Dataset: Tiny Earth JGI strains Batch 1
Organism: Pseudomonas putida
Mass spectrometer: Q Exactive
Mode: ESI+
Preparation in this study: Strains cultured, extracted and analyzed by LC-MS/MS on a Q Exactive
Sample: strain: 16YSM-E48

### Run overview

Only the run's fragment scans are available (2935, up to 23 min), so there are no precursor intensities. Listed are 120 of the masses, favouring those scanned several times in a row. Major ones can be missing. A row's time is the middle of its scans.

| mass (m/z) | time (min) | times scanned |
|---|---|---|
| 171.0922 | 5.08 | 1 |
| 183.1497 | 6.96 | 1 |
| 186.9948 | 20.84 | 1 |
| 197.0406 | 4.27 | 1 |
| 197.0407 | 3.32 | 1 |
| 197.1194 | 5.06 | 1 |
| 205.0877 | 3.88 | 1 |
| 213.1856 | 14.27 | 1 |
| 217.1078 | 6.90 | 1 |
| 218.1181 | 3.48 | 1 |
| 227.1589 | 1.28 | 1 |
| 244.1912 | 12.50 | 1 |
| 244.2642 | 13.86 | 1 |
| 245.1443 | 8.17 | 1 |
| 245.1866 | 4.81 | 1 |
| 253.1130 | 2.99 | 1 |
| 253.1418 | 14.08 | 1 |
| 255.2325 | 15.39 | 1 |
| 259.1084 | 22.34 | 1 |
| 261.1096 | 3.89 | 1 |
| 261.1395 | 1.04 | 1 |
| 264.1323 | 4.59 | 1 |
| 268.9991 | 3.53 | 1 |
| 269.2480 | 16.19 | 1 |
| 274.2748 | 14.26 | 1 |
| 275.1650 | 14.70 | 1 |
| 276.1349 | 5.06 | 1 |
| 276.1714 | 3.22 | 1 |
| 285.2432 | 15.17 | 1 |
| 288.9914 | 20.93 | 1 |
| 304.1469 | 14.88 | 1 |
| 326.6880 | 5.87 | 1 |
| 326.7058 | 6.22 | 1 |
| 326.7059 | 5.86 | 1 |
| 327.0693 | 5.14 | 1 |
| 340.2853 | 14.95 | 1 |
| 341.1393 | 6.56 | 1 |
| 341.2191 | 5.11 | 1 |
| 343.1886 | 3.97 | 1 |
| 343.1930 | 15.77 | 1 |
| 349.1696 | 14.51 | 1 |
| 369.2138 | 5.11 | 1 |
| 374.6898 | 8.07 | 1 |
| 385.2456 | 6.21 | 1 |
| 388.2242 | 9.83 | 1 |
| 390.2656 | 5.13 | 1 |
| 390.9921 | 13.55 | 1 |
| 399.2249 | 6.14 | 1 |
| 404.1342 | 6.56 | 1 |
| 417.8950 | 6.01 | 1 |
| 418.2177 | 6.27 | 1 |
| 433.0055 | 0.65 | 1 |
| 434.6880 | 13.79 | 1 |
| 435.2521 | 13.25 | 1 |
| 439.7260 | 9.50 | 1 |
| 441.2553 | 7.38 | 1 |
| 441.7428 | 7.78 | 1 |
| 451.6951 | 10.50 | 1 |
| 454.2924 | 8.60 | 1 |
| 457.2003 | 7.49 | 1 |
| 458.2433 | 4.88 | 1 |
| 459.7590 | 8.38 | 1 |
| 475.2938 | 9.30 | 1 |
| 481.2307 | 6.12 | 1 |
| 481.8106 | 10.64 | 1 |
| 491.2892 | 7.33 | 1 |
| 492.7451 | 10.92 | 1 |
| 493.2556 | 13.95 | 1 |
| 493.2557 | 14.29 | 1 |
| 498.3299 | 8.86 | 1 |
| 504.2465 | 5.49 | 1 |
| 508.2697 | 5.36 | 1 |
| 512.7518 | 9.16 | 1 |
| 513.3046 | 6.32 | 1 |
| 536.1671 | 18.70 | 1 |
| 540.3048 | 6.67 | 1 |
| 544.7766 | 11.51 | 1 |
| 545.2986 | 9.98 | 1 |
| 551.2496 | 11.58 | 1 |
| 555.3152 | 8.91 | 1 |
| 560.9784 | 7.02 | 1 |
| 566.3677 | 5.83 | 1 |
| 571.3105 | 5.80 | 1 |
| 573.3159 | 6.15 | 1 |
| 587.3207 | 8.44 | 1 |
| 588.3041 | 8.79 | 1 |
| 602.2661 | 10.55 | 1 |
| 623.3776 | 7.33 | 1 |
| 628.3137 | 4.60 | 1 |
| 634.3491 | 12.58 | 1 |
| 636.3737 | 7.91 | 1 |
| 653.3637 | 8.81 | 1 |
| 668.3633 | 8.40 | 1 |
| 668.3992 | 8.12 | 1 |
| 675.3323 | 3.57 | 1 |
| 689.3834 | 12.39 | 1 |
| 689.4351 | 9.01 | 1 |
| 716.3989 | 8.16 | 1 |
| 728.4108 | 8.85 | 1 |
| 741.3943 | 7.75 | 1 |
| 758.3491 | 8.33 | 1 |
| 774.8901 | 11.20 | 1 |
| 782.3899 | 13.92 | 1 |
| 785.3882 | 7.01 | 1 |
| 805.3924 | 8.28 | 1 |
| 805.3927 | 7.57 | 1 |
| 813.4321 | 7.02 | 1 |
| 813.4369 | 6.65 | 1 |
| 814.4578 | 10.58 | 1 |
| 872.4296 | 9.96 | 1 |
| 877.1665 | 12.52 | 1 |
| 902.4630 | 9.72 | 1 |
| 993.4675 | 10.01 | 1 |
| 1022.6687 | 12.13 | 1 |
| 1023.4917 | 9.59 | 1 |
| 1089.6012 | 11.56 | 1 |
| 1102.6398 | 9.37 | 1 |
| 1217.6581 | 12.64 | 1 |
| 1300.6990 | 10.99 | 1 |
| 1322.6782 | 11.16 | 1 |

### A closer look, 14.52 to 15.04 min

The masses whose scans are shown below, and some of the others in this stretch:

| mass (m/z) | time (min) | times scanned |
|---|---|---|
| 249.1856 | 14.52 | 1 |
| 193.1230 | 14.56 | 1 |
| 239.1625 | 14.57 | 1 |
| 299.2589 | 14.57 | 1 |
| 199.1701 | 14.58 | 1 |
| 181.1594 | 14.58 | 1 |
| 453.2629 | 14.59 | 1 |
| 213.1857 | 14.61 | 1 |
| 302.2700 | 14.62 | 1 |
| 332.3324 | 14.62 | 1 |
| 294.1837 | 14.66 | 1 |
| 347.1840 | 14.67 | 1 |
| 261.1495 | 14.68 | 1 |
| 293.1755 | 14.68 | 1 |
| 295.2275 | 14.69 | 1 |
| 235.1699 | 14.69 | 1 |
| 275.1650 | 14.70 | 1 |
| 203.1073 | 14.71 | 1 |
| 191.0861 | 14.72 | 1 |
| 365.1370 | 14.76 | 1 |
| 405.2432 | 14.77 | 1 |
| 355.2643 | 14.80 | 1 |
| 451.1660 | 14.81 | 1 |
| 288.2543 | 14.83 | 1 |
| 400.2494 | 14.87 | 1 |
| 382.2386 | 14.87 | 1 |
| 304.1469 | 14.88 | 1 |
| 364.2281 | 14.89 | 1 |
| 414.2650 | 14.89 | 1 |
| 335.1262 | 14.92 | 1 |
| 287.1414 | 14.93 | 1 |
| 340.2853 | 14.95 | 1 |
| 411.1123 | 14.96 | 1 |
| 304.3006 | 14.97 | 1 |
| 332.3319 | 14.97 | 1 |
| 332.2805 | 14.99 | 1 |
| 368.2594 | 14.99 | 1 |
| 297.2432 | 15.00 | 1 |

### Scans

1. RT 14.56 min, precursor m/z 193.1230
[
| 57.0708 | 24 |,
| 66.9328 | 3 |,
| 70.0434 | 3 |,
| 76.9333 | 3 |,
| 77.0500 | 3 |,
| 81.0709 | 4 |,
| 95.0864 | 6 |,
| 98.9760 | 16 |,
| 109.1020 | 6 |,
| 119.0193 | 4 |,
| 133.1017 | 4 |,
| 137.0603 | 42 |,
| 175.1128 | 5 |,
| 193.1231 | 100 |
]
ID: The ion is C12H17O2+. May be an in-source fragment.
Peak assignments:
193.1231 C12H17O2+ (precursor)
175.1128 C12H15O+ loss of H2O
137.0603 C8H9O2+ loss of C4H8
133.1017 C10H13+ loss of C2H4O2
109.1020 C8H13+ loss of C4H4O2
95.0864 C7H11+ loss of C5H6O2
81.0709 C6H9+ loss of C6H8O2
57.0708 C4H9+ loss of C8H8O2

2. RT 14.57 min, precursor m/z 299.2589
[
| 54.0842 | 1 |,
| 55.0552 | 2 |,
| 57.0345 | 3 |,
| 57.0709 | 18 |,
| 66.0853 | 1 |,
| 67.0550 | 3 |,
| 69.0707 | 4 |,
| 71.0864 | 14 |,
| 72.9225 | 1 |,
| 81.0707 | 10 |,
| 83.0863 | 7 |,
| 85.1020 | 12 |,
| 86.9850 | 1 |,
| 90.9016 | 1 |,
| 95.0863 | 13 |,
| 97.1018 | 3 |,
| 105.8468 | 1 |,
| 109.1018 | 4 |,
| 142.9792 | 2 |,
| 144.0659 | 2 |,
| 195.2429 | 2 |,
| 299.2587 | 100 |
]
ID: Probably MG 15:0, C18H36O4, as [M+H-H2O]+.
Peak assignments:
299.2587 C18H35O3+ (precursor)
109.1018 C8H13+ loss of C10H22O3
97.1018 C7H13+
95.0863 C7H11+
85.1020 C6H13+
83.0863 C6H11+
81.0707 C6H9+
71.0864 C5H11+
69.0707 C5H9+
67.0550 C5H7+
57.0709 C4H9+
57.0345 C3H5O+
55.0552 C4H7+

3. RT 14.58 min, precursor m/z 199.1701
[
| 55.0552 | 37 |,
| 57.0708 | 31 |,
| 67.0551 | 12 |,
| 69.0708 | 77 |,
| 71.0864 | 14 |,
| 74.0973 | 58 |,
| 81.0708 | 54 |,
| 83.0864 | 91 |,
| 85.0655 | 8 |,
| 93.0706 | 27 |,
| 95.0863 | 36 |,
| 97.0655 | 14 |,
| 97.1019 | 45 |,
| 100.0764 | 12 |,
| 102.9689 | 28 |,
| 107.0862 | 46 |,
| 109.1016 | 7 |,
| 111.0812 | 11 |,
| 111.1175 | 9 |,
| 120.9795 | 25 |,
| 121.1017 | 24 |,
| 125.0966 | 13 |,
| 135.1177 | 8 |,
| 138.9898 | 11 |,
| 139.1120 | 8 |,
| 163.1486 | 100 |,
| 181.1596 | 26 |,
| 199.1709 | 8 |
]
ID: The ion is C12H23O2+.
Peak assignments:
199.1709 C12H23O2+ (precursor)
181.1596 C12H21O+ loss of H2O
163.1486 C12H19+ loss of 2 H2O
139.1120 C9H15O+ loss of C3H8O
135.1177 C10H15+
125.0966 C8H13O+ loss of C4H10O
121.1017 C9H13+
111.1175 C8H15+ loss of C4H8O2
111.0812 C7H11O+ loss of C5H12O
109.1016 C8H13+ loss of C4H10O2
107.0862 C8H11+
97.1019 C7H13+ loss of C5H10O2
97.0655 C6H9O+ loss of C6H14O
95.0863 C7H11+ loss of C5H12O2
93.0706 C7H9+
85.0655 C5H9O+ loss of C7H14O
83.0864 C6H11+ loss of C6H12O2
81.0708 C6H9+ loss of C6H14O2
71.0864 C5H11+ loss of C7H12O2
69.0708 C5H9+ loss of C7H14O2
67.0551 C5H7+ loss of C7H16O2
57.0708 C4H9+ loss of C8H14O2
55.0552 C4H7+ loss of C8H16O2

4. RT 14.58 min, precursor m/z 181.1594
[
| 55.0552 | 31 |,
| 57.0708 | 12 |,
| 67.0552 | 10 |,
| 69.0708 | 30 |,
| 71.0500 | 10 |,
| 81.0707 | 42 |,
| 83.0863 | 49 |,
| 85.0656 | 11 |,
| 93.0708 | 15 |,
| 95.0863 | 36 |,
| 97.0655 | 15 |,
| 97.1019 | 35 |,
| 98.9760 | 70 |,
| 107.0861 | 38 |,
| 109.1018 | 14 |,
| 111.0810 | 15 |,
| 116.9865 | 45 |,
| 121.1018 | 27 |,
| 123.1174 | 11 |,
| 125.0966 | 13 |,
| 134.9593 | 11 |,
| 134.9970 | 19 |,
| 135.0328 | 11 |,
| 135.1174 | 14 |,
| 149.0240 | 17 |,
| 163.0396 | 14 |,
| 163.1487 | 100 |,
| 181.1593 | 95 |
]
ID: The ion is C12H21O+.
Peak assignments:
181.1593 C12H21O+ (precursor)
163.1487 C12H19+ loss of H2O
135.1174 C10H15+ loss of C2H6O
125.0966 C8H13O+ loss of C4H8
123.1174 C9H15+ loss of C3H6O
121.1018 C9H13+ loss of C3H8O
111.0810 C7H11O+ loss of C5H10
109.1018 C8H13+ loss of C4H8O
107.0861 C8H11+ loss of C4H10O
97.1019 C7H13+ loss of C5H8O
97.0655 C6H9O+ loss of C6H12
95.0863 C7H11+ loss of C5H10O
93.0708 C7H9+ loss of C5H12O
85.0656 C5H9O+ loss of C7H12
83.0863 C6H11+ loss of C6H10O
81.0707 C6H9+ loss of C6H12O
71.0500 C4H7O+ loss of C8H14
69.0708 C5H9+ loss of C7H12O
67.0552 C5H7+ loss of C7H14O
57.0708 C4H9+ loss of C8H12O
55.0552 C4H7+ loss of C8H14O

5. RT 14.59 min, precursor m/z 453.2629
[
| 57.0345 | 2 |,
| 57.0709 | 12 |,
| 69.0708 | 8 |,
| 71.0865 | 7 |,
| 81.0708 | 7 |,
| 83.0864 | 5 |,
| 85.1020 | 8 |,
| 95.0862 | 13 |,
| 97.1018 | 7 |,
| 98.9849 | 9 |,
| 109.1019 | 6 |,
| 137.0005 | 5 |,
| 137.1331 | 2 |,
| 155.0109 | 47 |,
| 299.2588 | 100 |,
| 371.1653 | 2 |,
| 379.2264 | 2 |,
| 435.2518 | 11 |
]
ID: Tentative composition C21H42O8P+. Likely class: Glycerophospholipids.
Peak assignments:
435.2518 C21H40O7P+ loss of H2O
299.2588 C18H35O3+ loss of C3H7O5P
155.0109 C3H8O5P+
137.0005 C3H6O4P+
109.1019 C8H13+
98.9849 H4O4P+
97.1018 C7H13+
95.0862 C7H11+
85.1020 C6H13+
83.0864 C6H11+
81.0708 C6H9+
71.0865 C5H11+
69.0708 C5H9+
57.0709 C4H9+

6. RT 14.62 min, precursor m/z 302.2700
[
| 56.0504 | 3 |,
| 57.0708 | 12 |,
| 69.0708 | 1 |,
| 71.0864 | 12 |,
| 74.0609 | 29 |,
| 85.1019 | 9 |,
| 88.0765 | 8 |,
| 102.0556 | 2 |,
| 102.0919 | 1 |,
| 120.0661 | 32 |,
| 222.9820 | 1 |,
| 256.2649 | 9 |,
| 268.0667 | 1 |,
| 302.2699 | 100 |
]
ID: C17H36NO3+; most likely C17H35NO3 as [M+H]+. No structure assigned.
Peak assignments:
302.2699 C17H36NO3+ (precursor)
256.2649 C16H34NO+ loss of CH2O2
120.0661 C4H10NO3+ loss of C13H26
102.0556 C4H8NO2+
88.0765 C4H10NO+
85.1019 C6H13+
74.0609 C3H8NO+
71.0864 C5H11+
57.0708 C4H9+
56.0504 C3H6N+

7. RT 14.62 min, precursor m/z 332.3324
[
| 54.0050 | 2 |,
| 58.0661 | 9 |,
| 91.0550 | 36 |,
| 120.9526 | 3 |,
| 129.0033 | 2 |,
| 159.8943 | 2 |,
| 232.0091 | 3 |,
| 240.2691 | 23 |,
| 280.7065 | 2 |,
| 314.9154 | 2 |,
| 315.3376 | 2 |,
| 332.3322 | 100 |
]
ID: [M]+ of C23H42N: Benzyl-dimethyl-tetradecylammonium, CCCCCCCCCCCCCC[N+](C)(C)Cc1ccccc1, or an isomer much like it. Likely class: Benzene and substituted derivatives.
Peak assignments:
332.3322 C23H42N+ (precursor)
240.2691 C16H34N+ loss of C7H8
91.0550 C7H7+
58.0661 C3H8N+

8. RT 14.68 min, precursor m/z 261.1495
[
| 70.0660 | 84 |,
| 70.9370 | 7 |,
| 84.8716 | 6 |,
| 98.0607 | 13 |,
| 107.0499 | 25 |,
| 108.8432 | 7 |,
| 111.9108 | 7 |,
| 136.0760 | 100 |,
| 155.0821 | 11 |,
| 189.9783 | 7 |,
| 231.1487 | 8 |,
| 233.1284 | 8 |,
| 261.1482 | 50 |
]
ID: By mass alone: 107.0499 C7H7O+, 98.0607 C5H8NO+.

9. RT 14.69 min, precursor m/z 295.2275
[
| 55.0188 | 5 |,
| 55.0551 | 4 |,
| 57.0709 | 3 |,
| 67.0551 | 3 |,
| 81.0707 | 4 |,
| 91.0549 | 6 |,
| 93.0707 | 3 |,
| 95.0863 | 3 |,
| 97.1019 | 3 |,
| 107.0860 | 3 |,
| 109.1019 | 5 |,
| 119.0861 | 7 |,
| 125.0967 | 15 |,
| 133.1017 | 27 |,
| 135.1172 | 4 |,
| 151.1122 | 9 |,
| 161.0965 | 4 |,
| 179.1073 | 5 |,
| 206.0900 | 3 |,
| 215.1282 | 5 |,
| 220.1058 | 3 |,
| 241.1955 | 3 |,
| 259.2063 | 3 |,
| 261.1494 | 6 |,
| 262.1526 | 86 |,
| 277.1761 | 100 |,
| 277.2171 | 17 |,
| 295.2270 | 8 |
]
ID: Tentative composition C18H31O3+. Much of the strong signal is not assigned to this ion.

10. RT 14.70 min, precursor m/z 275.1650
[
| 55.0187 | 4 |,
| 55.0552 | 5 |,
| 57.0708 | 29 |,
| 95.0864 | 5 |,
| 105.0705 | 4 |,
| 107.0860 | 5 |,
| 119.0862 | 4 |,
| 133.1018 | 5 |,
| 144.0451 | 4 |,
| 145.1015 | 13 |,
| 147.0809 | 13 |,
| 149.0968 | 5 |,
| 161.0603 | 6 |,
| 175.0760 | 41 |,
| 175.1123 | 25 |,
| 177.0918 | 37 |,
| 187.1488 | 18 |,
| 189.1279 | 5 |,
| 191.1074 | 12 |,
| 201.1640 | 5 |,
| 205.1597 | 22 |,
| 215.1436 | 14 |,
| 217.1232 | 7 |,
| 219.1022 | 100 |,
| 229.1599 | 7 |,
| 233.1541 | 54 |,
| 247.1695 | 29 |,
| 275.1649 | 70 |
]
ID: The ion is C17H23O3+.
Peak assignments:
275.1649 C17H23O3+ (precursor)
247.1695 C16H23O2+ loss of CO
233.1541 C15H21O2+ loss of C2H2O
229.1599 C16H21O+ loss of CH2O2
219.1022 C13H15O3+ loss of C4H8
217.1232 C14H17O2+ loss of C3H6O
215.1436 C15H19O+ loss of C2H4O2
205.1597 C14H21O+ loss of C3H2O2
201.1640 C15H21+ loss of C2H2O3
191.1074 C12H15O2+ loss of C5H8O
189.1279 C13H17O+ loss of C4H6O2
187.1488 C14H19+ loss of C3H4O3
177.0918 C11H13O2+ loss of C6H10O
175.1123 C12H15O+ loss of C5H8O2
175.0760 C11H11O2+ loss of C6H12O
161.0603 C10H9O2+ loss of C7H14O
149.0968 C10H13O+ loss of C7H10O2
147.0809 C10H11O+ loss of C7H12O2
145.1015 C11H13+ loss of C6H10O3
133.1018 C10H13+ loss of C7H10O3
107.0860 C8H11+ loss of C9H12O3
105.0705 C8H9+ loss of C9H14O3
95.0864 C7H11+ loss of C10H12O3
57.0708 C4H9+
55.0552 C4H7+
55.0187 C3H3O+

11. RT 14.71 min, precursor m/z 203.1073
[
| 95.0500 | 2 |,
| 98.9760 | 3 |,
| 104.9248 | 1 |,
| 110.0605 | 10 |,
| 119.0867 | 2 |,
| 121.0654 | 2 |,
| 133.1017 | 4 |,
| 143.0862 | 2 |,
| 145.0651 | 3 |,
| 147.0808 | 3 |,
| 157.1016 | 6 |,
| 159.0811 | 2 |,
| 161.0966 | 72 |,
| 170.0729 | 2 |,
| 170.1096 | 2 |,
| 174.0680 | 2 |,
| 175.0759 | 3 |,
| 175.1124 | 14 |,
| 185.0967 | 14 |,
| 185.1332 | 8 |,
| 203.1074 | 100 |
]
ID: The ion is C13H15O2+.
Peak assignments:
203.1074 C13H15O2+ (precursor)
185.0967 C13H13O+ loss of H2O
175.1124 C12H15O+ loss of CO
175.0759 C11H11O2+ loss of C2H4
161.0966 C11H13O+ loss of C2H2O
157.1016 C12H13+ loss of CH2O2
133.1017 C10H13+ loss of C3H2O2

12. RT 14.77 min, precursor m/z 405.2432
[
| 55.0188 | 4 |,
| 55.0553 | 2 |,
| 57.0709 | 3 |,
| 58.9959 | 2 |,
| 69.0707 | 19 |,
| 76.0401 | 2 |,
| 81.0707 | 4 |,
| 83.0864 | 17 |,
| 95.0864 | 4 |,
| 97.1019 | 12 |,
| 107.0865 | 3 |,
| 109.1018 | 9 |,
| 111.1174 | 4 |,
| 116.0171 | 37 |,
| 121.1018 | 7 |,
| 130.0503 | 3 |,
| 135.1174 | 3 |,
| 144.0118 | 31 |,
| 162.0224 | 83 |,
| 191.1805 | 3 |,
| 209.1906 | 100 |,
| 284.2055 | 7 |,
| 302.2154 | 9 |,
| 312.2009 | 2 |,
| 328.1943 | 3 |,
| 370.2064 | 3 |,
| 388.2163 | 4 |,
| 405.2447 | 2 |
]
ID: Tentative composition C19H37N2O5S+. Likely class: Carboxylic acids and derivatives.
Candidates for C19H36N2O5S [M+H]+, with the chance of each:
CCCCCCCCCCCC(O)CC(=O)NC(CS)C(=O)NCC(=O)O (in silico) (16%)
other (84%)
Peak assignments:
405.2447 C19H37N2O5S+ (precursor)
302.2154 C16H32NO2S+ loss of C3H5NO3
284.2055 C16H30NOS+ loss of C3H7NO4
209.1906 C14H25O+ loss of C5H12N2O4S
162.0224 C5H8NO3S+
144.0118 C5H6NO2S+
121.1018 C9H13+
116.0171 C4H6NOS+
109.1018 C8H13+
97.1019 C7H13+
95.0864 C7H11+
83.0864 C6H11+
69.0707 C5H9+

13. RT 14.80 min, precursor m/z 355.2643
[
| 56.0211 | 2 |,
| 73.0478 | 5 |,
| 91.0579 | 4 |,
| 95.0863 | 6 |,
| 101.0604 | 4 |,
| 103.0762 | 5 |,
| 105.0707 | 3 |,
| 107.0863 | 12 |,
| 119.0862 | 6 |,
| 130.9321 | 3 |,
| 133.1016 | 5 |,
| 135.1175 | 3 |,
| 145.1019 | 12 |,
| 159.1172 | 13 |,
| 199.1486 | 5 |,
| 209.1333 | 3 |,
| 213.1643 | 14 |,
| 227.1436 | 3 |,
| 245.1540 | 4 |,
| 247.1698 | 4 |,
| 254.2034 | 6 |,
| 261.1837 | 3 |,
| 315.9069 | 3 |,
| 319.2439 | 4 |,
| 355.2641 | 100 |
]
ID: C24H35O2+; most likely C24H38O4 as [M+H-2H2O]+. No structure assigned.
Peak assignments:
355.2641 C24H35O2+ (precursor)
319.2439 C24H31+ loss of 2 H2O
254.2034 C19H26+•
247.1698 C16H23O2+ loss of C8H12
245.1540 C16H21O2+ loss of C8H14
227.1436 C16H19O+ loss of C8H16O
213.1643 C16H21+ loss of C8H14O2
209.1333 C16H17+ loss of C8H18O2
199.1486 C15H19+ loss of C9H16O2
159.1172 C12H15+ loss of C12H20O2
145.1019 C11H13+
135.1175 C10H15+
133.1016 C10H13+
119.0862 C9H11+
107.0863 C8H11+
105.0707 C8H9+
103.0762 C5H11O2+
101.0604 C5H9O2+
95.0863 C7H11+

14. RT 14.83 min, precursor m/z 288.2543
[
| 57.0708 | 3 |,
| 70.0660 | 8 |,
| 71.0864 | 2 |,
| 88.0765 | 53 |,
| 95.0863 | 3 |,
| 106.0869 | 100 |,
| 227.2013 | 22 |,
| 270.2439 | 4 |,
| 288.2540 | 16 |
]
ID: Putatively Lauryl diethanolamide (C16H33NO3, [M+H]+): CCCCCCCCCCCC(=O)N(CCO)CCO Chain, branch and double-bond positions are not determined.
Peak assignments:
288.2540 C16H34NO3+ (precursor)
270.2439 C16H32NO2+ loss of H2O
227.2013 C14H27O2+ loss of C2H7NO
106.0869 C4H12NO2+ loss of C12H22O
95.0863 C7H11+
88.0765 C4H10NO+
71.0864 C5H11+
70.0660 C4H8N+
57.0708 C4H9+

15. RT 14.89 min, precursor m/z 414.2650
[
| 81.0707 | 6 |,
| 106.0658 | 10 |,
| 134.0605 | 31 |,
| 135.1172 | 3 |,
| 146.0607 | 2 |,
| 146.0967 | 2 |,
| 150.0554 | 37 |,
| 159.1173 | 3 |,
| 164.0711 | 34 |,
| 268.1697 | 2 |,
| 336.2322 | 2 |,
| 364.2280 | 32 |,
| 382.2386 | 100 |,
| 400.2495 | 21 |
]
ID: The ion is C25H36NO4+.
Peak assignments:
400.2495 C24H34NO4+ loss of CH2
382.2386 C24H32NO3+ loss of CH4O
364.2280 C24H30NO2+
164.0711 C9H10NO2+
150.0554 C8H8NO2+
134.0605 C8H8NO+
106.0658 C7H8N+
81.0707 C6H9+

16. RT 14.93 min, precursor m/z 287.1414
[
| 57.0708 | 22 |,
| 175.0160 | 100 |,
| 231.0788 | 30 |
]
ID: C14H24O4P+; most likely C14H23O4P as [M+H]+. No structure assigned.
Peak assignments:
231.0788 C10H16O4P+ loss of C4H8
175.0160 C6H8O4P+ loss of C8H16
57.0708 C4H9+

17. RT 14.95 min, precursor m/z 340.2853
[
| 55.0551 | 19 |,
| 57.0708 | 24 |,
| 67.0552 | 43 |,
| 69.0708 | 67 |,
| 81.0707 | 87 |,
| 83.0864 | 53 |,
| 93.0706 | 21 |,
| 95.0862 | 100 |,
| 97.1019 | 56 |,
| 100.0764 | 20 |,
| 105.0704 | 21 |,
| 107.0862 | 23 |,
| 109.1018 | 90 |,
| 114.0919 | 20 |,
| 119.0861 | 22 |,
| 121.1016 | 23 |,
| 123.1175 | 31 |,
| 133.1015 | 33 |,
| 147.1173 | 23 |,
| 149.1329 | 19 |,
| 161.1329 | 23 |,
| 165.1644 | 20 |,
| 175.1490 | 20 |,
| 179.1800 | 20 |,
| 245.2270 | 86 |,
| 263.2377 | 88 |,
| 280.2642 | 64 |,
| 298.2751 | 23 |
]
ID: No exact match. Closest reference: Neodihydroprotolichesterinic acid, CC1C(=O)OC(CCCCCCCCCC(C)(C)C)C1C(=O)O ([M+CH3CN+H]+ 368.2795), shifted by -27.9949 (-CO). Formula C18H34O3, [M+CH3CN+H]+. The link is tentative.
Peak assignments:
263.2377 C18H31O+ loss of C2H7NO2
245.2270 C18H29+
175.1490 C13H19+
165.1644 C12H21+ loss of C8H17NO3
161.1329 C12H17+
149.1329 C11H17+ loss of C9H21NO3
147.1173 C11H15+
133.1015 C10H13+
123.1175 C9H15+
121.1016 C9H13+
119.0861 C9H11+
109.1018 C8H13+
107.0862 C8H11+
105.0704 C8H9+
97.1019 C7H13+
95.0862 C7H11+
93.0706 C7H9+
83.0864 C6H11+
81.0707 C6H9+
69.0708 C5H9+
67.0552 C5H7+
57.0708 C4H9+
55.0551 C4H7+

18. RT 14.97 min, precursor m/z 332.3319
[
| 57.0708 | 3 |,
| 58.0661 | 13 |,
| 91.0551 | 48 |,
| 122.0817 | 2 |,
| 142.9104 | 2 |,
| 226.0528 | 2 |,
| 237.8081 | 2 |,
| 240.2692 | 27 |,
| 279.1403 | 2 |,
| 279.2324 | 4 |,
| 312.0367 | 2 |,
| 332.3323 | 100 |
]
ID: [M]+ of C23H42N: Benzyl-dimethyl-tetradecylammonium, CCCCCCCCCCCCCC[N+](C)(C)Cc1ccccc1, or an isomer much like it.
Peak assignments:
332.3323 C23H42N+ (precursor)
240.2692 C16H34N+ loss of C7H8
91.0551 C7H7+
58.0661 C3H8N+
57.0708 C4H9+

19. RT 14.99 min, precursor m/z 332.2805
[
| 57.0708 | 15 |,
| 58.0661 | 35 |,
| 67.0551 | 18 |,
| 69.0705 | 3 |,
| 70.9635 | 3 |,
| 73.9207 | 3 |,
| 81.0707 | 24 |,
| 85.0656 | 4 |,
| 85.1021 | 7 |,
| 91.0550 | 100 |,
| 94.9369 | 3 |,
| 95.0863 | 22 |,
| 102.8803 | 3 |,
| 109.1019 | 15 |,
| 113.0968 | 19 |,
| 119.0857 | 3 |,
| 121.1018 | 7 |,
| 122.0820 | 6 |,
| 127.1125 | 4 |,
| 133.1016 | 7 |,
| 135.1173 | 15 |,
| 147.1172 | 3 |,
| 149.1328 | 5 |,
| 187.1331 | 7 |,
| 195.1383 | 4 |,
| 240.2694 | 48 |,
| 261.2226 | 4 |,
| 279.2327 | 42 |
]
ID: The ion is C18H38NO4+.
Peak assignments:
279.2327 C18H31O2+ loss of 2 H2O + NH3
240.2694 C16H34N+ loss of C2H4O4
187.1331 C10H19O3+ loss of C8H19NO
149.1328 C11H17+
135.1173 C10H15+
133.1016 C10H13+
121.1018 C9H13+
113.0968 C7H13O+
109.1019 C8H13+
95.0863 C7H11+
91.0550 C7H7+
85.1021 C6H13+
81.0707 C6H9+
67.0551 C5H7+
57.0708 C4H9+

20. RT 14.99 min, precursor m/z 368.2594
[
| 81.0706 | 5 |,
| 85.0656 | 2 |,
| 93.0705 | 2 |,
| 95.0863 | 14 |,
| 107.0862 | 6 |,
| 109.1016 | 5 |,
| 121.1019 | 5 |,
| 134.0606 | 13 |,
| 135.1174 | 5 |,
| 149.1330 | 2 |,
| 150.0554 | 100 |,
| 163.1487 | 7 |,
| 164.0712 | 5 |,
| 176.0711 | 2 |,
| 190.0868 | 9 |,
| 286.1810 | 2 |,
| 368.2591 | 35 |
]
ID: The ion is C24H34NO2+.
Peak assignments:
368.2591 C24H34NO2+ (precursor)
190.0868 C11H12NO2+ loss of C13H22
164.0712 C9H10NO2+
163.1487 C12H19+
150.0554 C8H8NO2+
135.1174 C10H15+
134.0606 C8H8NO+
121.1019 C9H13+
109.1016 C8H13+
107.0862 C8H11+
95.0863 C7H11+
81.0706 C6H9+

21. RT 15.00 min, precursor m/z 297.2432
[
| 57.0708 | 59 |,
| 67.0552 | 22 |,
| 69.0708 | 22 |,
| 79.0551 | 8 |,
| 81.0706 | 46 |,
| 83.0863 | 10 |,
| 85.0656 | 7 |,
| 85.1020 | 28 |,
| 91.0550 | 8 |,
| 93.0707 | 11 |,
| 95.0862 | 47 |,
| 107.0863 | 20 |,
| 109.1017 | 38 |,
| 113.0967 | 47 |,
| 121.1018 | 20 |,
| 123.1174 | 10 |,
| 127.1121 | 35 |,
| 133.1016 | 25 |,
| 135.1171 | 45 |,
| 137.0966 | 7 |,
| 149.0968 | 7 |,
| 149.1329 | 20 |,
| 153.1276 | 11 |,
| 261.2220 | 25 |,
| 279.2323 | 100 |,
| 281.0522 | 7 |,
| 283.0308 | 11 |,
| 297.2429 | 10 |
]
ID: The ion is C18H33O3+.
Peak assignments:
297.2429 C18H33O3+ (precursor)
279.2323 C18H31O2+ loss of H2O
261.2220 C18H29O+ loss of 2 H2O
153.1276 C10H17O+ loss of C8H16O2
149.1329 C11H17+ loss of C7H16O3
149.0968 C10H13O+
137.0966 C9H13O+ loss of C9H20O2
135.1171 C10H15+ loss of C8H18O3
133.1016 C10H13+
127.1121 C8H15O+ loss of C10H18O2
123.1174 C9H15+ loss of C9H18O3
121.1018 C9H13+ loss of C9H20O3
113.0967 C7H13O+ loss of C11H20O2
109.1017 C8H13+ loss of C10H20O3
107.0863 C8H11+ loss of C10H22O3
95.0862 C7H11+
93.0707 C7H9+
91.0550 C7H7+
85.1020 C6H13+
85.0656 C5H9O+
83.0863 C6H11+
81.0706 C6H9+
79.0551 C6H7+
69.0708 C5H9+
67.0552 C5H7+
57.0708 C4H9+

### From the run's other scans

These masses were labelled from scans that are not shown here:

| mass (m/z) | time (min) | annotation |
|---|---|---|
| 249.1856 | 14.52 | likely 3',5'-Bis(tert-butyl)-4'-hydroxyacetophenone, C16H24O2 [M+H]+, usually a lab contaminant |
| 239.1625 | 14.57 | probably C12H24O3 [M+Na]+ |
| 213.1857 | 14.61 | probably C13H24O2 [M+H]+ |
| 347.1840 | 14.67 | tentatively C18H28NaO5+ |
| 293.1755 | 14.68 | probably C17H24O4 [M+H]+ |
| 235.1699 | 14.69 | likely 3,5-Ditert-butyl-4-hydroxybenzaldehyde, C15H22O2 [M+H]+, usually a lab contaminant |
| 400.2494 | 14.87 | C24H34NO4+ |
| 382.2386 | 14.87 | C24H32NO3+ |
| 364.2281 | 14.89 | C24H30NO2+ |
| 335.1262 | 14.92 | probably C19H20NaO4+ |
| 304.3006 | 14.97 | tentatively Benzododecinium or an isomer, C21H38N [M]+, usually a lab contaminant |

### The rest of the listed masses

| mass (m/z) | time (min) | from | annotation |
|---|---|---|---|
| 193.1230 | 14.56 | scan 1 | C12H17O2+ |
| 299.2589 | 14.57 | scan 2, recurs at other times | likely MG 15:0, C18H36O4 [M+H-H2O]+ (perhaps background, or a peak's tail) |
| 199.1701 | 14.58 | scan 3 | C12H23O2+ |
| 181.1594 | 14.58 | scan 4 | C12H21O+ |
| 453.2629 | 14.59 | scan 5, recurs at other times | tentatively C21H42O8P+ (perhaps background, or a peak's tail) |
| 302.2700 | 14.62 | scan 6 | probably C17H35NO3 [M+H]+ |
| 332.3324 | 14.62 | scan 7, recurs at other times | Benzyl-dimethyl-tetradecylammonium or an isomer, C23H42N [M]+, usually a lab contaminant (perhaps background, or a peak's tail) |
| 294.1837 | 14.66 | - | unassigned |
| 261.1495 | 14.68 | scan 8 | unassigned |
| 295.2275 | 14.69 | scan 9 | tentatively C18H31O3+ (the spectrum may be mixed) |
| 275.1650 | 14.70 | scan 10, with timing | probably [M+H-H2O]+ of the molecule that gives 293.1755 (C17H24O4) |
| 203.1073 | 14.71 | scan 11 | C13H15O2+ |
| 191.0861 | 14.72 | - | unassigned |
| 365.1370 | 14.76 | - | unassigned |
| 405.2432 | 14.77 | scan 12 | tentatively C19H37N2O5S+ |
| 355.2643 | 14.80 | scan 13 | probably C24H38O4 [M+H-2H2O]+ |
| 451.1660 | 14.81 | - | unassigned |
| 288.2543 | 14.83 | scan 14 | putatively Lauryl diethanolamide or an isomer, C16H33NO3 [M+H]+, usually a lab contaminant |
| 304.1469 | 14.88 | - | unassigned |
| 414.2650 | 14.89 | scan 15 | C25H36NO4+ |
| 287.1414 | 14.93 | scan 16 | probably C14H23O4P [M+H]+ |
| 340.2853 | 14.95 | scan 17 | probably C18H34O3 [M+CH3CN+H]+ |
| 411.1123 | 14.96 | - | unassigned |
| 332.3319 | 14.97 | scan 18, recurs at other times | Benzyl-dimethyl-tetradecylammonium or an isomer, C23H42N [M]+, usually a lab contaminant (perhaps background, or a peak's tail) |
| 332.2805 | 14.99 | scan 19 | C18H38NO4+ |
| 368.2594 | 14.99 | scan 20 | C24H34NO2+ |
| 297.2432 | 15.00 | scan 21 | C18H33O3+ |

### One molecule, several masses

- At 14.68 min, 2 masses probably come from one molecule, C17H24O4: 293.1755 [M+H]+ and 275.1650 [M+H-H2O]+.